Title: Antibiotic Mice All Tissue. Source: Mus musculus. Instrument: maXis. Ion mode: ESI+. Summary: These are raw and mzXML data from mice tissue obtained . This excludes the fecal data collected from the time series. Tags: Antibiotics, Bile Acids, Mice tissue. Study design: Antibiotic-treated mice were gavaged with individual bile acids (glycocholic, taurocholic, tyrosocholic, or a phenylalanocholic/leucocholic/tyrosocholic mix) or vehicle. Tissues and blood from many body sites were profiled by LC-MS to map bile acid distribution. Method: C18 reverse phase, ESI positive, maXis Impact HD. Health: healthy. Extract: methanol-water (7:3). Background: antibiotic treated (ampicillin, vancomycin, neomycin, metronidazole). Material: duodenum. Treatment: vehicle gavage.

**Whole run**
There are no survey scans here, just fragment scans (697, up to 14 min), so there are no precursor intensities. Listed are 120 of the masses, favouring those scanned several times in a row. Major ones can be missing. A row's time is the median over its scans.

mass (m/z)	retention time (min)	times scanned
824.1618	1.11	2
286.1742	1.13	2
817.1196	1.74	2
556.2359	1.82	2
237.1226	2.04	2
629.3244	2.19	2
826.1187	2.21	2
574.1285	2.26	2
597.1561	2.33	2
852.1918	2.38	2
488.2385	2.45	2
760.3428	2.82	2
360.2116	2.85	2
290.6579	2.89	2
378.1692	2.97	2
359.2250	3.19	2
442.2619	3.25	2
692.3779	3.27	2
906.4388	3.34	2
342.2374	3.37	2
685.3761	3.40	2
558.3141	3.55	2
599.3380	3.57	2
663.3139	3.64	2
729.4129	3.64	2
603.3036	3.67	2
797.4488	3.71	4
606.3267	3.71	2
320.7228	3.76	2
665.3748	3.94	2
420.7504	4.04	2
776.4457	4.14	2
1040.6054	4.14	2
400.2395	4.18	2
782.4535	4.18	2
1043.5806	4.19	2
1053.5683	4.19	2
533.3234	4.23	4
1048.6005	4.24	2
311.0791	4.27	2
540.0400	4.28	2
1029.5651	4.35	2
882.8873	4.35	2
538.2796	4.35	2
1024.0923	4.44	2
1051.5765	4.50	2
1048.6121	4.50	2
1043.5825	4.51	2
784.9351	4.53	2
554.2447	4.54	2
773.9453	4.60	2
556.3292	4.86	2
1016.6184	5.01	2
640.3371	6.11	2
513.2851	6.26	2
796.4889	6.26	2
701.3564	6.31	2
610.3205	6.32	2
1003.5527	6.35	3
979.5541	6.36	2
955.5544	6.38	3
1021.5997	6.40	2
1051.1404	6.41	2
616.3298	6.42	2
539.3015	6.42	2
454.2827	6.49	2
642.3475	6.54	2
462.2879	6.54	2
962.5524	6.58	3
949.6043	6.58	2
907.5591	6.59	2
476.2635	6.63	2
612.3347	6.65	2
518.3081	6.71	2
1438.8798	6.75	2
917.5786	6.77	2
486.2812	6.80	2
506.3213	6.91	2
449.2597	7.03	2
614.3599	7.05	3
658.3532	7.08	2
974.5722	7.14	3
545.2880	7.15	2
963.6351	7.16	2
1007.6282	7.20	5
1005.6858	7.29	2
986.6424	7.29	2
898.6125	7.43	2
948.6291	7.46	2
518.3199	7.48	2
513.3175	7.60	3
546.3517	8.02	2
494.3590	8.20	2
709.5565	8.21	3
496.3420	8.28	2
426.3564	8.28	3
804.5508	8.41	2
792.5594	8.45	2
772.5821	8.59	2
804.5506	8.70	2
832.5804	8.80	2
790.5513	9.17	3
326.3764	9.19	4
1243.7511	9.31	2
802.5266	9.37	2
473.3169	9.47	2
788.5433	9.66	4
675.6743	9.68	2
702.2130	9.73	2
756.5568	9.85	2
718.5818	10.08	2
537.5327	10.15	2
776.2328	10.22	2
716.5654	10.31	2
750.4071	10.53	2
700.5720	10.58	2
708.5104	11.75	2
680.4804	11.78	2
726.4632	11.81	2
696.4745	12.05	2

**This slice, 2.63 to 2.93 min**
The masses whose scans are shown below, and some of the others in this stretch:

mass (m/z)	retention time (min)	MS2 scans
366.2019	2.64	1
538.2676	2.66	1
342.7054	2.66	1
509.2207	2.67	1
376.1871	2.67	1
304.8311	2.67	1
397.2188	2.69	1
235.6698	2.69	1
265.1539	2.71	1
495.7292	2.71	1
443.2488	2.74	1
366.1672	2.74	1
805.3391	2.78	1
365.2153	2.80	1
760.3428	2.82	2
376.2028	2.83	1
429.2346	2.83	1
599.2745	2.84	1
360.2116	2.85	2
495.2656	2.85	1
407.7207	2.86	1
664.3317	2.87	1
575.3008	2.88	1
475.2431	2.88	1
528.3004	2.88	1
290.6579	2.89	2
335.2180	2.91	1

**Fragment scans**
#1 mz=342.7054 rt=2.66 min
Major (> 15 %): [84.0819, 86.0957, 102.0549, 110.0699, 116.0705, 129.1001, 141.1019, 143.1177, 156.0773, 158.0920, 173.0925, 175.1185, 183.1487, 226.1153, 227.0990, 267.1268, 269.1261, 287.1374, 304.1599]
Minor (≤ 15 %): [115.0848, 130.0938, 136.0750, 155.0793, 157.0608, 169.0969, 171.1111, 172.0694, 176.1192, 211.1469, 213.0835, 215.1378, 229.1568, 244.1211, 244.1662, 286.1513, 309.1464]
Fragments with one fitting formula: 116.0705 C5H10NO2+, 102.0549 C4H8NO2+, 86.0957 C5H12N+. Commonly read as 86.0957 (leucine or isoleucine immonium), though other structures fit. No confident formula. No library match.

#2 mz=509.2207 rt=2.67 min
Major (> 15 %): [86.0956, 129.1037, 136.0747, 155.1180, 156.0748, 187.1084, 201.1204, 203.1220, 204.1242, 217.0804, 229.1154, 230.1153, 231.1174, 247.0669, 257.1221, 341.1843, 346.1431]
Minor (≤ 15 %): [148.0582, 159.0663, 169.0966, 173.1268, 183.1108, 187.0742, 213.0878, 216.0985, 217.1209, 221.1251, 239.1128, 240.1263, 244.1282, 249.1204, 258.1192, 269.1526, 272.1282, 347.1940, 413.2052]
Fragments with one fitting formula: 155.1180 C8H15N2O+, 86.0956 C5H12N+. Commonly read as 86.0956 (leucine or isoleucine immonium), though other structures fit. No confident formula. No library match.

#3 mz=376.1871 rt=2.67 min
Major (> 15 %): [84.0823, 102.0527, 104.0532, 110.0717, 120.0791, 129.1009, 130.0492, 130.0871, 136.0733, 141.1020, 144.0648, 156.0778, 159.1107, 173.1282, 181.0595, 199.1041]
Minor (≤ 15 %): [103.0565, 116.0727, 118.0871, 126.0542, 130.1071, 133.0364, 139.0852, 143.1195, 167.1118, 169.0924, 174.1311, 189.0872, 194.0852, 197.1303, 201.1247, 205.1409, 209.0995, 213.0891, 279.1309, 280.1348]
Fragments with one fitting formula: 144.0648 C6H10NO3+, 130.0492 C5H8NO3+. No confident formula. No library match.

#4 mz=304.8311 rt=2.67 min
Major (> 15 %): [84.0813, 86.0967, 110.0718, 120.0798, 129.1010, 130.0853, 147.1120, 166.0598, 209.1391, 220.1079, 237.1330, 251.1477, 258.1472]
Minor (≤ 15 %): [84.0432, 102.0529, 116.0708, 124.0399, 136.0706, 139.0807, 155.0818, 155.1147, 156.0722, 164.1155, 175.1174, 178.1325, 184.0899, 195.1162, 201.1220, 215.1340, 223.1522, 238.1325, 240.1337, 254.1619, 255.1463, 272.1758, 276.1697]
Fragments with one fitting formula: 86.0967 C5H12N+, 84.0813 C5H10N+. Commonly read as 86.0967 (leucine or isoleucine immonium), 84.0813 (lysine or pipecolate immonium), though other structures fit. No confident formula. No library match.

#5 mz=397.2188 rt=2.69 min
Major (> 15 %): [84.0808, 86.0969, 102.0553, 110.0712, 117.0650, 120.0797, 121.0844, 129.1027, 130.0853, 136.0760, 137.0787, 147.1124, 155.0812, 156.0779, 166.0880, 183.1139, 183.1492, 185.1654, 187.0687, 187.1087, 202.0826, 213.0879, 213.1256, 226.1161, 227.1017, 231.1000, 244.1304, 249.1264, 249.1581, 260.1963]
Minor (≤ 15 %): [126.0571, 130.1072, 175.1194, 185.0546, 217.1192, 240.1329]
Fragments with one fitting formula: 136.0760 C8H10NO+, 129.1027 C6H13N2O+, 117.0650 C4H9N2O2+, 102.0553 C4H8NO2+, 86.0969 C5H12N+, 84.0808 C5H10N+. Commonly read as 136.0760 (tyrosine immonium), 86.0969 (leucine or isoleucine immonium), 84.0808 (lysine or pipecolate immonium), though other structures fit. No confident formula. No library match.

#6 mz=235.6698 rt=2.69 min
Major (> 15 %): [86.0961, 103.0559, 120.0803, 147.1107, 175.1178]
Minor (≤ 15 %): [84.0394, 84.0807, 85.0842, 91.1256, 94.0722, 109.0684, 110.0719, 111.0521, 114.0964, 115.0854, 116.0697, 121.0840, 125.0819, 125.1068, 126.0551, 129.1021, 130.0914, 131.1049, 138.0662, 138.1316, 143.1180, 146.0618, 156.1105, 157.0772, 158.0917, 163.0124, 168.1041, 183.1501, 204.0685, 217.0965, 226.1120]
No confident formula. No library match.

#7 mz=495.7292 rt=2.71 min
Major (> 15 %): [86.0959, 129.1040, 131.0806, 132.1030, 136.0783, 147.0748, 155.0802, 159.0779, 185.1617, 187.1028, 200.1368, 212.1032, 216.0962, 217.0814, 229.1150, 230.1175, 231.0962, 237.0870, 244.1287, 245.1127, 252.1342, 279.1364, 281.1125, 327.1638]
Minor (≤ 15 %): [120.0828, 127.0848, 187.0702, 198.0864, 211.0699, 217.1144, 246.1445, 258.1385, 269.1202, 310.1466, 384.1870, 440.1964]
Fragments with one fitting formula: 147.0748 C5H11N2O3+, 131.0806 C5H11N2O2+, 86.0959 C5H12N+. Commonly read as 86.0959 (leucine or isoleucine immonium), though other structures fit. No confident formula. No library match.

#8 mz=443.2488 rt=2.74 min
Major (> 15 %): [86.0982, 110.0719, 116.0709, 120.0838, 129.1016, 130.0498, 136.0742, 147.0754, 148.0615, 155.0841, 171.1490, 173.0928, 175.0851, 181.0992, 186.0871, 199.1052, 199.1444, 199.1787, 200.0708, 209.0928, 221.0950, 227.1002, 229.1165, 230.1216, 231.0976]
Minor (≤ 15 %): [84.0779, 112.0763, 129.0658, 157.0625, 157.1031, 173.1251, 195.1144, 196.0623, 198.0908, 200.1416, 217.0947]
Ion C20H35N4O7+, likely [M+H]+ of C20H34N4O7; structure open. This scan alone may not settle the call.
Peaks: m/z 231.0976 C9H15N2O5+; m/z 229.1165 C10H17N2O4+; m/z 227.1002 C10H15N2O4+; m/z 221.0950 C16H13O+; m/z 217.0947 C12H13N2O2+; m/z 209.0928 C10H13N2O3+; m/z 200.1416 C14H18N+; m/z 200.0708 C12H10NO2+; m/z 199.1787 C11H23N2O+; m/z 199.1444 C10H19N2O2+; m/z 198.0908 C13H12NO+; m/z 196.0623 C12H8N2O+•; m/z 186.0871 C7H12N3O3+; m/z 181.0992 C14H13+; m/z 175.0851 C10H11N2O+; m/z 173.0928 C10H11N3+•; m/z 171.1490 C9H19N2O+; m/z 157.0625 C9H7N3+•; m/z 155.0841 C12H11+; m/z 148.0615 C8H8N2O+•; m/z 147.0754 C5H11N2O3+; m/z 136.0742 C8H10NO+; m/z 130.0498 C5H8NO3+; m/z 129.1016 C6H13N2O+; m/z 129.0658 C5H9N2O2+; m/z 116.0709 C5H10NO2+; m/z 112.0763 C6H10NO+
Chance of each structure for C20H34N4O7 [M+H]+: CC(C)C(N)C(=O)NC(C(=O)NC(CCC(=O)O)C(=O)N1CCCC1C(=O)O)C(C)C (in silico): 12%; CCC(C)C(NC(=O)C(C)(C)N)C(=O)NC(CCC(=O)O)C(=O)N1CCCC1C(=O)O (in silico): 3%; something else: 85%

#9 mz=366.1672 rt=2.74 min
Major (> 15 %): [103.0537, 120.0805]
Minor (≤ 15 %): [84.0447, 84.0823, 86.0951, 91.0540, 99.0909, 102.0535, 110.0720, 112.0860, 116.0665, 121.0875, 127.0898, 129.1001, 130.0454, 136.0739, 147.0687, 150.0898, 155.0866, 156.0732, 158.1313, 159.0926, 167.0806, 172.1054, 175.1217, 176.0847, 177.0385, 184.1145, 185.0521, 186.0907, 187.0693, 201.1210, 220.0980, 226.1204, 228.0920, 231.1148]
Fragments with one fitting formula: 120.0805 C8H10N+, 103.0537 C8H7+, 91.0540 C7H7+. Commonly read as 120.0805 (phenylalanine immonium), though other structures fit. No confident formula. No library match.

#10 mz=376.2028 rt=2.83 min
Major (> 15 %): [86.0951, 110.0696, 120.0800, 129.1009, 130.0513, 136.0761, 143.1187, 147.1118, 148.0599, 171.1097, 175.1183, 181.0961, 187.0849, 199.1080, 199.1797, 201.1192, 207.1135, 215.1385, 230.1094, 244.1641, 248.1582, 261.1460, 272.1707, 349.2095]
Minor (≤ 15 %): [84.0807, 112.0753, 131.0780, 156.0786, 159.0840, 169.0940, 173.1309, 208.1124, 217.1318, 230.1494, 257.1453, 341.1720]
Fragments with one fitting formula: 147.1118 C6H15N2O2+, 136.0761 C8H10NO+, 120.0800 C8H10N+, 86.0951 C5H12N+, 84.0807 C5H10N+. Commonly read as 136.0761 (tyrosine immonium), 120.0800 (phenylalanine immonium), 86.0951 (leucine or isoleucine immonium), though other structures fit. No confident formula. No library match.

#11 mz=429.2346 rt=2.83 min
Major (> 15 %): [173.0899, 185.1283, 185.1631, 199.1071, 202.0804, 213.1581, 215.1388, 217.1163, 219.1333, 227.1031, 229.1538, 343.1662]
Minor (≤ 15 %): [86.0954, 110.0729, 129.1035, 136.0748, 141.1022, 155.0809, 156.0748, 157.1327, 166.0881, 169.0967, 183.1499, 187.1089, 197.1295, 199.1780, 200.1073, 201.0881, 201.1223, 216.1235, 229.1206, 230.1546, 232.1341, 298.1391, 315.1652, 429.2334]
Ion formula probably C19H33N4O7+. This scan alone may not settle the call.
Peaks: m/z 429.2334 C19H33N4O7+ (precursor); m/z 315.1652 C13H23N4O5+; m/z 298.1391 C13H20N3O5+; m/z 232.1341 C14H18NO2+; m/z 229.1538 C11H21N2O3+; m/z 229.1206 C15H17O2+; m/z 227.1031 C10H15N2O4+; m/z 219.1333 C9H19N2O4+; m/z 217.1163 C9H17N2O4+; m/z 216.1235 C10H18NO4+; m/z 215.1388 C10H19N2O3+; m/z 213.1581 C11H21N2O2+; m/z 202.0804 C7H12N3O4+; m/z 201.1223 C9H17N2O3+; m/z 200.1073 C13H14NO+; m/z 199.1071 C9H15N2O3+; m/z 187.1089 C11H13N3+•; m/z 185.1631 C10H21N2O+; m/z 185.1283 C9H17N2O2+; m/z 169.0967 C8H13N2O2+; m/z 157.1327 C8H17N2O+; m/z 155.0809 C7H11N2O2+; m/z 141.1022 C7H13N2O+; m/z 136.0748 C8H10NO+; m/z 86.0954 C5H12N+

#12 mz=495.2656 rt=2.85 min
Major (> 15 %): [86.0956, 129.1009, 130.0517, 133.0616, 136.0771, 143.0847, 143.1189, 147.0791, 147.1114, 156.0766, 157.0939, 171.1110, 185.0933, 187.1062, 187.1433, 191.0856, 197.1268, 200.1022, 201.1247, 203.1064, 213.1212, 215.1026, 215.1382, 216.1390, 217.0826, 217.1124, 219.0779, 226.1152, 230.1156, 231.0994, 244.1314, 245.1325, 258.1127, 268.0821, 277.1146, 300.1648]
Fragments with one fitting formula: 147.1114 C6H15N2O2+, 143.0847 C11H11+, 86.0956 C5H12N+. Commonly read as 86.0956 (leucine or isoleucine immonium), though other structures fit. No confident formula. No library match.

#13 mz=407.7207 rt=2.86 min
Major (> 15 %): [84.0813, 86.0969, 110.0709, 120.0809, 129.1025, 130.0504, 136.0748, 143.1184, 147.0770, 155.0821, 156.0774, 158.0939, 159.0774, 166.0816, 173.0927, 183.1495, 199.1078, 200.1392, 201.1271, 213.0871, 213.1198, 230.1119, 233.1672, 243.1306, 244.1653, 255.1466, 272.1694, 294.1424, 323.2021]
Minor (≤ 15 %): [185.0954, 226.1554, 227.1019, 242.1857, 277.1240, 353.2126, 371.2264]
Fragments with one fitting formula: 143.1184 C7H15N2O+, 129.1025 C6H13N2O+, 120.0809 C8H10N+, 86.0969 C5H12N+, 84.0813 C5H10N+. Commonly read as 120.0809 (phenylalanine immonium), 86.0969 (leucine or isoleucine immonium), 84.0813 (lysine or pipecolate immonium), though other structures fit. No confident formula. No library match.

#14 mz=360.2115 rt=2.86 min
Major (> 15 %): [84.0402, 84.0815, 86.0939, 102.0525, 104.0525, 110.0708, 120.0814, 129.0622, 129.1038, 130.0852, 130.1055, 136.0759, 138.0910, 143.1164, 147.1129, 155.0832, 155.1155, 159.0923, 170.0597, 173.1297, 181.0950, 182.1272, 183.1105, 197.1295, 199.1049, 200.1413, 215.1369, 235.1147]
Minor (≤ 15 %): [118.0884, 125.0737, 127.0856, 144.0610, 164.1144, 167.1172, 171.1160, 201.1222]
Ion C16H30N3O6+, likely [M+H]+ of C16H29N3O6; structure open. This scan alone may not settle the call.
Peaks: m/z 215.1369 C10H19N2O3+; m/z 201.1222 C9H17N2O3+; m/z 200.1413 C14H18N+; m/z 182.1272 C9H16N3O+; m/z 171.1160 C13H15+; m/z 170.0597 C11H8NO+; m/z 167.1172 C9H15N2O+; m/z 147.1129 C6H15N2O2+; m/z 143.1164 C7H15N2O+; m/z 138.0910 C8H12NO+; m/z 136.0759 C8H10NO+; m/z 130.0852 C6H12NO2+; m/z 127.0856 C6H11N2O+; m/z 120.0814 C8H10N+; m/z 110.0708 C5H8N3+; m/z 84.0815 C5H10N+

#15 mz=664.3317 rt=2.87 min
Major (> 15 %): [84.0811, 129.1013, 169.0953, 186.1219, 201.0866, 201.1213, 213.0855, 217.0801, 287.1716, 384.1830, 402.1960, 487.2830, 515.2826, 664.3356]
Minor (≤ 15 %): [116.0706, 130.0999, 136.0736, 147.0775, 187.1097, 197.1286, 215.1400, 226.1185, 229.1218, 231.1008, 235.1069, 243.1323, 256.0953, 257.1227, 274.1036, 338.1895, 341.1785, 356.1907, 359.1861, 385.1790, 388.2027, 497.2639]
Fragments with one fitting formula: 116.0706 C5H10NO2+, 84.0811 C5H10N+. Commonly read as 84.0811 (lysine or pipecolate immonium), though other structures fit. No confident formula. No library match.

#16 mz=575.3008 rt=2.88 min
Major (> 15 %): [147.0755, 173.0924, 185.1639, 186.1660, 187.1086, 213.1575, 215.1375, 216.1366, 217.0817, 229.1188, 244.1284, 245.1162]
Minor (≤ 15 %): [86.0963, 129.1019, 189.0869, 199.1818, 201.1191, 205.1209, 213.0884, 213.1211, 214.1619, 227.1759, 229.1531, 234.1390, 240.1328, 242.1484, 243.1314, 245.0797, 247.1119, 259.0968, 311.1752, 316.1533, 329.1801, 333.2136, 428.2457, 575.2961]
Fragments with one fitting formula: 147.0755 C5H11N2O3+, 86.0963 C5H12N+. No confident formula. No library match.

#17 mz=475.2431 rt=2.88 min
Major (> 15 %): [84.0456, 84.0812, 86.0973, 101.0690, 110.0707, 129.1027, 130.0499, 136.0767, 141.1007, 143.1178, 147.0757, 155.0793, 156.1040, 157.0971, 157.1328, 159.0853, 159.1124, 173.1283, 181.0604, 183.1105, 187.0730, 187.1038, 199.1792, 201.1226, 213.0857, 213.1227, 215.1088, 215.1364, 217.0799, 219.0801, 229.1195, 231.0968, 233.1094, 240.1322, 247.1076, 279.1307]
Ion formula probably C25H35N2O7+.
Peaks: m/z 247.1076 C13H15N2O3+; m/z 231.0968 C9H15N2O5+; m/z 219.0801 C16H11O+; m/z 217.0799 C8H13N2O5+; m/z 213.1227 C10H17N2O3+; m/z 213.0857 C9H13N2O4+; m/z 201.1226 C9H17N2O3+; m/z 199.1792 C11H23N2O+; m/z 181.0604 C8H9N2O3+; m/z 173.1283 C8H17N2O2+; m/z 159.1124 C7H15N2O2+; m/z 157.1328 C8H17N2O+; m/z 157.0971 C7H13N2O2+; m/z 147.0757 C5H11N2O3+; m/z 143.1178 C7H15N2O+; m/z 141.1007 C7H13N2O+; m/z 130.0499 C5H8NO3+; m/z 129.1027 C6H13N2O+; m/z 86.0973 C5H12N+; m/z 84.0812 C5H10N+

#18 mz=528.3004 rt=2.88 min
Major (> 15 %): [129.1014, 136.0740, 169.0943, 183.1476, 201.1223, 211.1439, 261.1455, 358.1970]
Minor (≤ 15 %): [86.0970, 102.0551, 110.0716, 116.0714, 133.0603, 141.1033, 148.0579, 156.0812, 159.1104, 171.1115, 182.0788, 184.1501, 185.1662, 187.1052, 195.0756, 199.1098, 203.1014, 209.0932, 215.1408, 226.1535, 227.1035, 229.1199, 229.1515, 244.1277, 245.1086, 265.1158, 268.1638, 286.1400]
Fragments with one fitting formula: 156.0812 C11H10N+, 116.0714 C5H10NO2+, 102.0551 C4H8NO2+, 86.0970 C5H12N+. No confident formula. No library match.

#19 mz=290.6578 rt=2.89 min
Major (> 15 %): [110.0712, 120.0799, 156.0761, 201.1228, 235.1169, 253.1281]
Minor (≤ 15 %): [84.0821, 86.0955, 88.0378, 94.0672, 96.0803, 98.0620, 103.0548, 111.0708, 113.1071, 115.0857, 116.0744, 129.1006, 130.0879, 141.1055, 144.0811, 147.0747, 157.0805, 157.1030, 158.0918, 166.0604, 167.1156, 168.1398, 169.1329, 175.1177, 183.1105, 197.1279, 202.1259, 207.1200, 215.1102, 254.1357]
Fragments with one fitting formula: 86.0955 C5H12N+. No confident formula. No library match.

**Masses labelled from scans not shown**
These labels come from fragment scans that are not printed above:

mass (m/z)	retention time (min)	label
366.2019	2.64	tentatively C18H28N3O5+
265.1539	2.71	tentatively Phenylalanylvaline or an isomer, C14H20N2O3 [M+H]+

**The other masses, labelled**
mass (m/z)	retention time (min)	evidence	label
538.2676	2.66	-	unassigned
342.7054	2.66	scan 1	unassigned
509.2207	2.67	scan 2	unassigned
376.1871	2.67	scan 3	unassigned
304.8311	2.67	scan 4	unassigned
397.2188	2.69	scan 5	unassigned
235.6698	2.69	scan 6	unassigned
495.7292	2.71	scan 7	unassigned
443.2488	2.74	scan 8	probably C20H34N4O7 [M+H]+
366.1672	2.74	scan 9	unassigned
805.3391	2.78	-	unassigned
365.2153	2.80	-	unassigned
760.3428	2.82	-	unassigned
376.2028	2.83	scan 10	unassigned
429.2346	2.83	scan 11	tentatively C19H33N4O7+
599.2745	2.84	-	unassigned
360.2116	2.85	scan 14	probably C16H29N3O6 [M+H]+
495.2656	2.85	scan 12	unassigned
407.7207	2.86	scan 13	unassigned
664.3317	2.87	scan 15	unassigned
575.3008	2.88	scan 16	unassigned
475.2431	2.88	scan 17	tentatively C25H35N2O7+
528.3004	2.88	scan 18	unassigned
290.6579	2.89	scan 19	unassigned
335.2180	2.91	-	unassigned